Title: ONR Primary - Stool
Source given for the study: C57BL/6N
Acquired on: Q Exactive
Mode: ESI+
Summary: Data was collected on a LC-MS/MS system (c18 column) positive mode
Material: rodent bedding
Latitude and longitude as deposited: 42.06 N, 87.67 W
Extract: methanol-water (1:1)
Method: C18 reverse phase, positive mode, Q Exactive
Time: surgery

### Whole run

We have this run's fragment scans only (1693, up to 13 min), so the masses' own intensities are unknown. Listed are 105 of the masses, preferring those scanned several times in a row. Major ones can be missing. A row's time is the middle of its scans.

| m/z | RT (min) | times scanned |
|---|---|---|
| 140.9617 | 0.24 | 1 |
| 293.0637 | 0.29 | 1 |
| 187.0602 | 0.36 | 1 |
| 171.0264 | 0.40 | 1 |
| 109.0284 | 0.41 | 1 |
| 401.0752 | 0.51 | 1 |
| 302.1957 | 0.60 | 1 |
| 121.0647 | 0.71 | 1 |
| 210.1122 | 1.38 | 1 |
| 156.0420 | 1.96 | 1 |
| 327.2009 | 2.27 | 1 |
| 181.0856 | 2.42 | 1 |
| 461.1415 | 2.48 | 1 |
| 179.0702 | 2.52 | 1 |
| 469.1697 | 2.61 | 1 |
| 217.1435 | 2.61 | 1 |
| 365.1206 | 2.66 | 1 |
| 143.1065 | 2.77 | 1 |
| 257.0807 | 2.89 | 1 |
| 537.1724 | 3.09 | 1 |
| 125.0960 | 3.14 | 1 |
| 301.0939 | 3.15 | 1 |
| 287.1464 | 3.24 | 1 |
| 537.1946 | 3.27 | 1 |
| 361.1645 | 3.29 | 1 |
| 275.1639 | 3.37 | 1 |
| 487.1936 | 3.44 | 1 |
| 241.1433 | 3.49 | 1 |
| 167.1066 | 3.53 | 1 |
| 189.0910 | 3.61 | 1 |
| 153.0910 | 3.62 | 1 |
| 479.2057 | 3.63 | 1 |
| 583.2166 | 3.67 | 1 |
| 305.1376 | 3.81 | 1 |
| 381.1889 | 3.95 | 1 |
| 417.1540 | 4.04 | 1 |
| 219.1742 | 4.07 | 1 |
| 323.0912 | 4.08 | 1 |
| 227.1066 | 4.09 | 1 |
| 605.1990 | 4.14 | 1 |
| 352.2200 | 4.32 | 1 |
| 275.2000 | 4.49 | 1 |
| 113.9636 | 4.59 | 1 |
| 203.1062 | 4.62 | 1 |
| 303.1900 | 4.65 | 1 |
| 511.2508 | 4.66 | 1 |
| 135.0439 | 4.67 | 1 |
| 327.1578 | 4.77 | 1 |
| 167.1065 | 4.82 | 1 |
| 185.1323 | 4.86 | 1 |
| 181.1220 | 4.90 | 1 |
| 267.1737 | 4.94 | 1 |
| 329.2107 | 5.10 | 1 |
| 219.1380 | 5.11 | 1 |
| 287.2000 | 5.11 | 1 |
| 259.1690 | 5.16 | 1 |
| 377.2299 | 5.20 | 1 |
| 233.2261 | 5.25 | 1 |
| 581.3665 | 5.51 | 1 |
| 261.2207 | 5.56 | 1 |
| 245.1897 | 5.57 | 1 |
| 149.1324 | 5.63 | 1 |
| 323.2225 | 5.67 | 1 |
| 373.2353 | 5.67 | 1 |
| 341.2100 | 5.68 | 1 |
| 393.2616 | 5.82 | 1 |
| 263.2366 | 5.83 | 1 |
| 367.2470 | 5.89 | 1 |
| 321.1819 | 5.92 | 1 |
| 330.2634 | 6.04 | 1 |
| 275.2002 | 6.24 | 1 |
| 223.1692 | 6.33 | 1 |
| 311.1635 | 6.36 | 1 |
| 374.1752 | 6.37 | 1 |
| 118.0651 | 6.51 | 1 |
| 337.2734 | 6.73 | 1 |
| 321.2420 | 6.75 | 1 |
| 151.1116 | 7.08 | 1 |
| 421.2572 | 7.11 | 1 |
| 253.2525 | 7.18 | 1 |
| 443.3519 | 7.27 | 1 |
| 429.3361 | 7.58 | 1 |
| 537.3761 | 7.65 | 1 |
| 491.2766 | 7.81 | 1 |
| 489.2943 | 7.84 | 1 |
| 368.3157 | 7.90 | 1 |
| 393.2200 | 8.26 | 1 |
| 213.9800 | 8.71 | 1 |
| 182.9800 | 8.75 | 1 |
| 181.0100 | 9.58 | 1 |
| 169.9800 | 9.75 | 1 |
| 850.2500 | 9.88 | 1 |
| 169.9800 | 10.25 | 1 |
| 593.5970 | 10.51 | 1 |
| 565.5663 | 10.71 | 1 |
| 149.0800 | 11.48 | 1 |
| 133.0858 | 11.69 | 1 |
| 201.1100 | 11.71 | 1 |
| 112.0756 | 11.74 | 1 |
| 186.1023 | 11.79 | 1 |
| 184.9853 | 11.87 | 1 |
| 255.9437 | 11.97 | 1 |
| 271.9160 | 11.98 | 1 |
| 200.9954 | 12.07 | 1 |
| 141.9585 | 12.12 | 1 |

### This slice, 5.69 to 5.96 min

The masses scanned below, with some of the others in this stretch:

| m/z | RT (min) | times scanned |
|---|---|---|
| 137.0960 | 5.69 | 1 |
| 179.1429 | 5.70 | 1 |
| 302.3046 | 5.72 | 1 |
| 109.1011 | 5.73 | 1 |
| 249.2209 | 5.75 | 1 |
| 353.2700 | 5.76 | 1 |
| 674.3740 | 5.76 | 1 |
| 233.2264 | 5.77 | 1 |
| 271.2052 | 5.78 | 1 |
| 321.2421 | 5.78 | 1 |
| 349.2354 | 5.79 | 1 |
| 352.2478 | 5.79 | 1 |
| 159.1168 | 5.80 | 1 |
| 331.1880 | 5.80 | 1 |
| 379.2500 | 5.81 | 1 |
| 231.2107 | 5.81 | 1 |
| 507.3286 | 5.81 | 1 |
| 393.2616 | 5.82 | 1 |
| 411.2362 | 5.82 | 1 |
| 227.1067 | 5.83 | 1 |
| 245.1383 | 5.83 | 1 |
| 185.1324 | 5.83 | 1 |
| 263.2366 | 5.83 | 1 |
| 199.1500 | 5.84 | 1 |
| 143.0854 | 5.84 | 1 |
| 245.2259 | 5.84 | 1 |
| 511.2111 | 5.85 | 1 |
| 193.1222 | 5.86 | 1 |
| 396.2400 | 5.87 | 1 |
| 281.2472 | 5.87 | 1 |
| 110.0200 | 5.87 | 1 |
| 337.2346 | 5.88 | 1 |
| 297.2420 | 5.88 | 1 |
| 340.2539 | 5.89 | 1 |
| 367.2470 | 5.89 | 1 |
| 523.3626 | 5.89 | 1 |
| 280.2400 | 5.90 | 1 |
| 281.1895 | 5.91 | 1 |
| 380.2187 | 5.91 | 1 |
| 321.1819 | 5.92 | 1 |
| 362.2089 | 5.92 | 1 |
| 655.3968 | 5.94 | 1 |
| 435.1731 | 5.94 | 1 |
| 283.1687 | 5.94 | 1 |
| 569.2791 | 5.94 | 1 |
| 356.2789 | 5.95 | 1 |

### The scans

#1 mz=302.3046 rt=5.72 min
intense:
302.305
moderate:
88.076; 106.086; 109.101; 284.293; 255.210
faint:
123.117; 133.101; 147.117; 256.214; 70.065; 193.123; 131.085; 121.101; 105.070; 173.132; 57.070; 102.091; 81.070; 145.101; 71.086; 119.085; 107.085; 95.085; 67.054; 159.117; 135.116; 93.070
Best ion formula, uncertain: C18H40NO2+.

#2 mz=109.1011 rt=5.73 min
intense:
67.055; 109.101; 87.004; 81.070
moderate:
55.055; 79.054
Ion formula C8H13+; adduct and structure open. Estimated probability 1.00.
Peak assignments: m/z 55.055 C4H7+ loss of C4H6; m/z 67.055 C5H7+ loss of C3H6; m/z 79.054 C6H7+ loss of C2H6; m/z 81.070 C6H9+ loss of C2H4; m/z 109.101 C8H13+ precursor

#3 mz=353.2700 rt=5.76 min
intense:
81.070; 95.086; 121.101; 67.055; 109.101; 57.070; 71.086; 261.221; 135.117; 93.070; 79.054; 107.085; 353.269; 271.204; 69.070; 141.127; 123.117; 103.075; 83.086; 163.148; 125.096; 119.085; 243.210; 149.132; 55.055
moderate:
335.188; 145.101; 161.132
Probably MG 18:3, C21H36O4, as [M+H]+. Estimated probability 0.89.
Peak assignments: m/z 55.055 C4H7+; m/z 57.070 C4H9+; m/z 67.055 C5H7+; m/z 69.070 C5H9+; m/z 71.086 C5H11+; m/z 79.054 C6H7+; m/z 81.070 C6H9+; m/z 83.086 C6H11+; m/z 93.070 C7H9+; m/z 95.086 C7H11+; m/z 103.075 C5H11O2+; m/z 107.085 C8H11+; m/z 109.101 C8H13+; m/z 119.085 C9H11+; m/z 121.101 C9H13+; m/z 123.117 C9H15+; m/z 125.096 C8H13O+; m/z 135.117 C10H15+; m/z 141.127 C9H17O+; m/z 145.101 C11H13+; m/z 149.132 C11H17+; m/z 161.132 C12H17+ loss of C9H20O4; m/z 163.148 C12H19+ loss of C9H18O4; m/z 243.210 C18H27+; m/z 261.221 C18H29O+ loss of C3H8O3; m/z 353.269 C21H37O4+ precursor

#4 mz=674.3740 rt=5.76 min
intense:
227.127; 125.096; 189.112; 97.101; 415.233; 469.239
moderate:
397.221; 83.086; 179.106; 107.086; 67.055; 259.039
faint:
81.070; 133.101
Formula candidates: C33H56NO13+, score 0.74. The first would be C33H52O13 as [M+NH4]+. Under C33H56NO13+: fragment formulas: 415.233 C21H35O8+, 397.221 C21H33O7+, 227.127 C12H19O4+, 189.112 C9H17O4+, 179.106 C11H15O2+, 133.101 C10H13+, 125.096 C8H13O+, 107.086 C8H11+, 97.101 C7H13+, 83.086 C6H11+, 81.070 C6H9+, 67.055 C5H7+.

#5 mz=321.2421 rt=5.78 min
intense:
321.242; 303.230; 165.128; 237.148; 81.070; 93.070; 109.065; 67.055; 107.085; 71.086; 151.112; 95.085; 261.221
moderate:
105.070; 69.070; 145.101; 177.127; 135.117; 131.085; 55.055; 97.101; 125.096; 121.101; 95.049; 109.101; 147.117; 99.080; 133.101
Likely formula C20H32O3 ([M+H]+, ion C20H33O3+). Estimated probability 0.78.
Peak assignments: m/z 55.055 C4H7+; m/z 67.055 C5H7+; m/z 69.070 C5H9+; m/z 71.086 C5H11+; m/z 81.070 C6H9+; m/z 93.070 C7H9+; m/z 95.049 C6H7O+; m/z 95.085 C7H11+; m/z 97.101 C7H13+; m/z 99.080 C6H11O+; m/z 105.070 C8H9+; m/z 107.085 C8H11+; m/z 109.065 C7H9O+; m/z 109.101 C8H13+; m/z 121.101 C9H13+; m/z 125.096 C8H13O+ loss of C12H20O2; m/z 131.085 C10H11+ loss of C10H22O3; m/z 133.101 C10H13+ loss of C10H20O3; m/z 135.117 C10H15+ loss of C10H18O3; m/z 145.101 C11H13+ loss of C9H20O3; m/z 147.117 C11H15+ loss of C9H18O3; m/z 151.112 C10H15O+ loss of C10H18O2; m/z 165.128 C11H17O+ loss of C9H16O2; m/z 177.127 C12H17O+ loss of C8H16O2; m/z 237.148 C14H21O3+ loss of C6H12; m/z 261.221 C18H29O+ loss of C2H4O2; m/z 321.242 C20H33O3+ precursor

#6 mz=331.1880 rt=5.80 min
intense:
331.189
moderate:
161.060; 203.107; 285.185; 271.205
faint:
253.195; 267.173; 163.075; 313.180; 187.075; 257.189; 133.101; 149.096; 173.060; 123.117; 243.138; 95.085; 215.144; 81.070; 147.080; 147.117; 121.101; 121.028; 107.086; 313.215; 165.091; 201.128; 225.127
Fragments with one fitting formula: 149.096 C10H13O+, 147.117 C11H15+, 133.101 C10H13+, 123.117 C9H15+, 121.101 C9H13+, 107.086 C8H11+, 95.085 C7H11+, 81.070 C6H9+.

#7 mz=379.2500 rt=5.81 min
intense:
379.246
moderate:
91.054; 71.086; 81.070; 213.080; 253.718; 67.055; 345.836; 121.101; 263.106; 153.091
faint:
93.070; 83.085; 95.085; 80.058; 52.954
Fragments with one fitting formula: 153.091 C9H13O2+, 121.101 C9H13+, 95.085 C7H11+, 93.070 C7H9+, 91.054 C7H7+, 83.085 C6H11+, 81.070 C6H9+, 71.086 C5H11+, 67.055 C5H7+.

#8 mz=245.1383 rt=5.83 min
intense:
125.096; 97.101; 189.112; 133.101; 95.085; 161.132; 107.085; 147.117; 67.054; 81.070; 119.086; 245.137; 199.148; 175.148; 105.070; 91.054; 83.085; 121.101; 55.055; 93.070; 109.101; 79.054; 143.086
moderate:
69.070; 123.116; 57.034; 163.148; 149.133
Ion formula C12H21O5+; adduct and structure open. Another ion of the same compound would help confirm this. Estimated probability 0.98.
Peak assignments: m/z 55.055 C4H7+ loss of C8H14O5; m/z 57.034 C3H5O+ loss of C9H16O4; m/z 67.054 C5H7+ loss of C7H14O5; m/z 69.070 C5H9+ loss of C7H12O5; m/z 79.054 C6H7+ loss of C6H14O5; m/z 81.070 C6H9+ loss of C6H12O5; m/z 83.085 C6H11+ loss of C6H10O5; m/z 91.054 C7H7+; m/z 93.070 C7H9+ loss of C5H12O5; m/z 95.085 C7H11+ loss of C5H10O5; m/z 97.101 C7H13+ loss of C5H8O5; m/z 105.070 C8H9+; m/z 107.085 C8H11+ loss of C4H10O5; m/z 109.101 C8H13+ loss of C4H8O5; m/z 119.086 C9H11+; m/z 121.101 C9H13+ loss of C3H8O5; m/z 123.116 C9H15+ loss of C3H6O5; m/z 125.096 C8H13O+ loss of C4H8O4; m/z 133.101 C10H13+; m/z 143.086 C11H11+; m/z 147.117 C11H15+; m/z 149.133 C11H17+ loss of CH4O5; m/z 189.112 C9H17O4+ loss of C3H4O; m/z 245.137 C12H21O5+ precursor

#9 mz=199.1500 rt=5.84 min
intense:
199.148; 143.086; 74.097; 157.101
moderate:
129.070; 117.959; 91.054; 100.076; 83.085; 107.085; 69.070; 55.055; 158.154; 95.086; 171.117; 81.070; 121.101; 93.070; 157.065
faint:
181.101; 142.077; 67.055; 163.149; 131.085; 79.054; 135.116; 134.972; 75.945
Fragments with one fitting formula: 171.117 C13H15+, 143.086 C11H11+, 121.101 C9H13+, 95.086 C7H11+, 93.070 C7H9+, 91.054 C7H7+, 83.085 C6H11+, 81.070 C6H9+, 79.054 C6H7+, 69.070 C5H9+, 67.055 C5H7+, 55.055 C4H7+.

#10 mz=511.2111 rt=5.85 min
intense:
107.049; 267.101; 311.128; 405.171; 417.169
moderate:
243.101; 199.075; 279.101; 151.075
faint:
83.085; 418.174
Likely formula C32H30O6 ([M+H]+, ion C32H31O6+). Estimated probability 0.96.
Peak assignments: m/z 83.085 C6H11+; m/z 107.049 C7H7O+; m/z 151.075 C9H11O2+; m/z 199.075 C13H11O2+; m/z 243.101 C15H15O3+; m/z 267.101 C17H15O3+; m/z 279.101 C18H15O3+; m/z 311.128 C19H19O4+; m/z 405.171 C25H25O5+ loss of C7H6O; m/z 417.169 C26H25O5+ loss of C6H6O
Possible structures for C32H30O6 [M+H]+ (probability): COc1cc(OC)c2c(c1)C1C(c3ccc(O)cc3)c3c(OC)cc(OC)cc3C1C2c1ccc(O)cc1: 0.23; COc1cc(OC)c2c(c1)C1c3c(OC)cc(OC)cc3C(C2c2ccc(O)cc2)C1c1ccc(O)cc1: 0.11; other: 0.66

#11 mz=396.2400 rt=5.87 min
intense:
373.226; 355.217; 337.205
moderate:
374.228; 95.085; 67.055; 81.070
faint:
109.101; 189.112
Fragments with one fitting formula: 95.085 C7H11+, 81.070 C6H9+, 67.055 C5H7+.

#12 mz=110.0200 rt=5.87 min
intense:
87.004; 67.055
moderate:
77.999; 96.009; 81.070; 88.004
Unknown.

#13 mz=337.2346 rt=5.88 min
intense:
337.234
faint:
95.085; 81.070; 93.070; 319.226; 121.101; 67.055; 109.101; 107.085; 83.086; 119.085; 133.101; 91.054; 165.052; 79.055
Best ion formula, uncertain: C18H34NaO4+. The call may need more than this one scan. Estimated probability 0.57.
Peak assignments: m/z 67.055 C5H7+; m/z 79.055 C6H7+; m/z 81.070 C6H9+; m/z 83.086 C6H11+; m/z 91.054 C7H7+; m/z 93.070 C7H9+; m/z 95.085 C7H11+; m/z 107.085 C8H11+; m/z 109.101 C8H13+; m/z 119.085 C9H11+; m/z 121.101 C9H13+; m/z 133.101 C10H13+; m/z 165.052 C7H10NaO3+ loss of C11H24O; m/z 337.234 C18H34NaO4+ precursor

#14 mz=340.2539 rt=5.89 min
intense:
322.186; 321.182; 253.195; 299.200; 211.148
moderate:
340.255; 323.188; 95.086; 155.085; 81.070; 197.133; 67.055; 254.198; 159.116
Fragments with one fitting formula: 95.086 C7H11+, 81.070 C6H9+, 67.055 C5H7+.

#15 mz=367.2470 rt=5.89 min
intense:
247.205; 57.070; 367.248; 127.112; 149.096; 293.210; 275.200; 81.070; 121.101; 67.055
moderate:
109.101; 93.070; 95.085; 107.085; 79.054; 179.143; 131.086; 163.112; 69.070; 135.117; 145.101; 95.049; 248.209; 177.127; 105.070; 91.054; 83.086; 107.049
Best ion formula, uncertain: C21H35O5+. Estimated probability 0.77.
Peak assignments: m/z 57.070 C4H9+; m/z 67.055 C5H7+; m/z 69.070 C5H9+; m/z 79.054 C6H7+; m/z 81.070 C6H9+; m/z 83.086 C6H11+; m/z 91.054 C7H7+; m/z 93.070 C7H9+; m/z 95.049 C6H7O+; m/z 95.085 C7H11+; m/z 105.070 C8H9+; m/z 107.049 C7H7O+; m/z 107.085 C8H11+; m/z 109.101 C8H13+; m/z 121.101 C9H13+; m/z 127.112 C8H15O+; m/z 131.086 C10H11+; m/z 135.117 C10H15+; m/z 145.101 C11H13+; m/z 149.096 C10H13O+; m/z 163.112 C11H15O+; m/z 177.127 C12H17O+ loss of C9H18O4; m/z 179.143 C12H19O+ loss of C9H16O4; m/z 247.205 C17H27O+ loss of C4H8O4; m/z 275.200 C18H27O2+ loss of C3H8O3; m/z 293.210 C18H29O3+ loss of C3H6O2; m/z 367.248 C21H35O5+ precursor

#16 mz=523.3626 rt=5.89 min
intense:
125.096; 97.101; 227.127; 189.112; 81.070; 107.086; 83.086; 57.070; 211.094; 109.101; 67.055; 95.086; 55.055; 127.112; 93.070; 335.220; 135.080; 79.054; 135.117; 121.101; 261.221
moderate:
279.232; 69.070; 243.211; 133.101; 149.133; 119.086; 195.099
Ion formula C30H51O7+; adduct and structure open. Estimated probability 0.92.
Peak assignments: m/z 55.055 C4H7+; m/z 57.070 C4H9+; m/z 67.055 C5H7+; m/z 69.070 C5H9+; m/z 79.054 C6H7+; m/z 81.070 C6H9+; m/z 83.086 C6H11+; m/z 93.070 C7H9+; m/z 95.086 C7H11+; m/z 97.101 C7H13+; m/z 107.086 C8H11+; m/z 109.101 C8H13+; m/z 119.086 C9H11+; m/z 121.101 C9H13+; m/z 125.096 C8H13O+; m/z 127.112 C8H15O+; m/z 133.101 C10H13+; m/z 135.080 C9H11O+; m/z 135.117 C10H15+; m/z 149.133 C11H17+; m/z 189.112 C9H17O4+; m/z 227.127 C12H19O4+; m/z 243.211 C18H27+; m/z 261.221 C18H29O+; m/z 279.232 C18H31O2+; m/z 335.220 C20H31O4+ loss of C10H20O3

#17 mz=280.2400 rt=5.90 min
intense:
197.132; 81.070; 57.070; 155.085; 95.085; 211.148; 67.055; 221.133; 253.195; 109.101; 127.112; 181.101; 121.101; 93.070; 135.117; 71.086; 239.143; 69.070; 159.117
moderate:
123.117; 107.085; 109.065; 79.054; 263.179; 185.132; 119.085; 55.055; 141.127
Fragments with one fitting formula: 141.127 C9H17O+, 135.117 C10H15+, 127.112 C8H15O+, 123.117 C9H15+, 121.101 C9H13+, 119.085 C9H11+, 109.101 C8H13+, 109.065 C7H9O+, 107.085 C8H11+, 95.085 C7H11+, 93.070 C7H9+, 81.070 C6H9+, 79.054 C6H7+, 71.086 C5H11+, 69.070 C5H9+, 67.055 C5H7+, 57.070 C4H9+, 55.055 C4H7+.

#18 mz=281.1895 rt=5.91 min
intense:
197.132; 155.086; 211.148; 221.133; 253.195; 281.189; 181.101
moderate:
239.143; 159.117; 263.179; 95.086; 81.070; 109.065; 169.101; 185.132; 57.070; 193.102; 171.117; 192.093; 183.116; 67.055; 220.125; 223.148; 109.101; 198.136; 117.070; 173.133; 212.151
Ion formula C20H25O+; adduct and structure open. Estimated probability 1.00. Class: Prenol lipids.
Peak assignments: m/z 57.070 C4H9+; m/z 67.055 C5H7+; m/z 81.070 C6H9+; m/z 95.086 C7H11+ loss of C13H14O; m/z 109.065 C7H9O+ loss of C13H16; m/z 109.101 C8H13+ loss of C12H12O; m/z 117.070 C9H9+ loss of C11H16O; m/z 155.086 C12H11+ loss of C8H14O; m/z 159.117 C12H15+ loss of C8H10O; m/z 169.101 C13H13+ loss of C7H12O; m/z 171.117 C13H15+ loss of C7H10O; m/z 173.133 C13H17+ loss of C7H8O; m/z 181.101 C14H13+ loss of C6H12O; m/z 183.116 C14H15+ loss of C6H10O; m/z 185.132 C14H17+ loss of C6H8O; m/z 193.102 C15H13+ loss of C5H12O; m/z 197.132 C15H17+ loss of C5H8O; m/z 211.148 C16H19+ loss of C4H6O; m/z 221.133 C17H17+ loss of C3H8O; m/z 223.148 C17H19+ loss of C3H6O; m/z 239.143 C17H19O+ loss of C3H6; m/z 253.195 C19H25+ loss of CO; m/z 263.179 C20H23+ loss of H2O; m/z 281.189 C20H25O+ precursor

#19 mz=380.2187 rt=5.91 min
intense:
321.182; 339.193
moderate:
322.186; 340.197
No confident match or formula.

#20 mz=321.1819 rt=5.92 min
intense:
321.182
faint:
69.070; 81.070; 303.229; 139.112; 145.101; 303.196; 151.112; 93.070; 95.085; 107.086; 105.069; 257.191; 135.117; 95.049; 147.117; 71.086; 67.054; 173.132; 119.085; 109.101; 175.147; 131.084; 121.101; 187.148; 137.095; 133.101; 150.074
Ion formula C20H26NaO2+; adduct and structure open. Another ion of the same compound would help confirm this. Estimated probability 0.94.
Peak assignments: m/z 67.054 C5H7+; m/z 69.070 C5H9+; m/z 71.086 C5H11+; m/z 81.070 C6H9+; m/z 93.070 C7H9+; m/z 95.049 C6H7O+; m/z 95.085 C7H11+; m/z 105.069 C8H9+; m/z 107.086 C8H11+; m/z 109.101 C8H13+; m/z 119.085 C9H11+; m/z 121.101 C9H13+; m/z 133.101 C10H13+ loss of C10H13NaO2; m/z 135.117 C10H15+ loss of C10H11NaO2; m/z 139.112 C9H15O+ loss of C11H11NaO; m/z 145.101 C11H13+ loss of C9H13NaO2; m/z 147.117 C11H15+ loss of C9H11NaO2; m/z 151.112 C10H15O+ loss of C10H11NaO; m/z 173.132 C13H17+ loss of C7H9NaO2; m/z 187.148 C14H19+ loss of C6H7NaO2; m/z 321.182 C20H26NaO2+ precursor

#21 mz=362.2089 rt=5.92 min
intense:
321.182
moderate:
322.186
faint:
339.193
Formula candidates: C17H33NO5P+, score 0.17.

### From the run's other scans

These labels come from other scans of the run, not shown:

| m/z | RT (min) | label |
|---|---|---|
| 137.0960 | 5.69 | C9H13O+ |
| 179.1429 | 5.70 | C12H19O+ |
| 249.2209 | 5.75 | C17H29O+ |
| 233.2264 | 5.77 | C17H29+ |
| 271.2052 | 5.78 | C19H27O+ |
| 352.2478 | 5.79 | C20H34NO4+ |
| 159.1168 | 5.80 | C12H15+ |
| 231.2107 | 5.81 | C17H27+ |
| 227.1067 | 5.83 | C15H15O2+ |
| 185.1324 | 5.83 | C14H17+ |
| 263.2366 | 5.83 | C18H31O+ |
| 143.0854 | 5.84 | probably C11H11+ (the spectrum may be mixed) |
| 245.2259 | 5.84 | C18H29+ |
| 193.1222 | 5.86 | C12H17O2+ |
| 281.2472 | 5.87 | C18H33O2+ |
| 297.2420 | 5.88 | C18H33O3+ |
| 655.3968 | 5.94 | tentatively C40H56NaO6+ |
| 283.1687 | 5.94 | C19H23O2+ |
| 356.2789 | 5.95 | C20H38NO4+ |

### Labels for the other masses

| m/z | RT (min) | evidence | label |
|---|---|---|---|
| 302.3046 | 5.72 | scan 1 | tentatively C18H40NO2+ |
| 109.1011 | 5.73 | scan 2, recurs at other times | C8H13+ (perhaps background, or a peak's tail) |
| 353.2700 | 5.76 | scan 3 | likely MG 18:3, C21H36O4 [M+H]+ |
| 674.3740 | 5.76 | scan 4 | unlabelled |
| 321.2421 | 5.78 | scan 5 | probably C20H32O3 [M+H]+ |
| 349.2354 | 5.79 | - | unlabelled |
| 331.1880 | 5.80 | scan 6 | unlabelled |
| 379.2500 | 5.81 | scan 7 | unlabelled |
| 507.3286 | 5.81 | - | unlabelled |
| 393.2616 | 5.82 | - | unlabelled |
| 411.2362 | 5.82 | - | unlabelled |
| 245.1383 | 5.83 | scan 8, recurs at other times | probably C12H21O5+ (perhaps background, or a peak's tail) |
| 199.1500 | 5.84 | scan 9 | unlabelled |
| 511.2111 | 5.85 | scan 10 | probably C32H30O6 [M+H]+ |
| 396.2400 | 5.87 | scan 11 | unlabelled |
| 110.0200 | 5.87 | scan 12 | unlabelled |
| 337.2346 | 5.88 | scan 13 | tentatively C18H34NaO4+ |
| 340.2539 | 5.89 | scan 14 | unlabelled |
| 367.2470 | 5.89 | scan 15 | tentatively C21H35O5+ |
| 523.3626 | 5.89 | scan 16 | C30H51O7+ |
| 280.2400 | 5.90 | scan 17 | unlabelled |
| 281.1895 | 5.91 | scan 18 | C20H25O+ |
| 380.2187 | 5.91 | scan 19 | unlabelled |
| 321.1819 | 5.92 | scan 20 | probably C20H26NaO2+ |
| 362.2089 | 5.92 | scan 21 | unlabelled |
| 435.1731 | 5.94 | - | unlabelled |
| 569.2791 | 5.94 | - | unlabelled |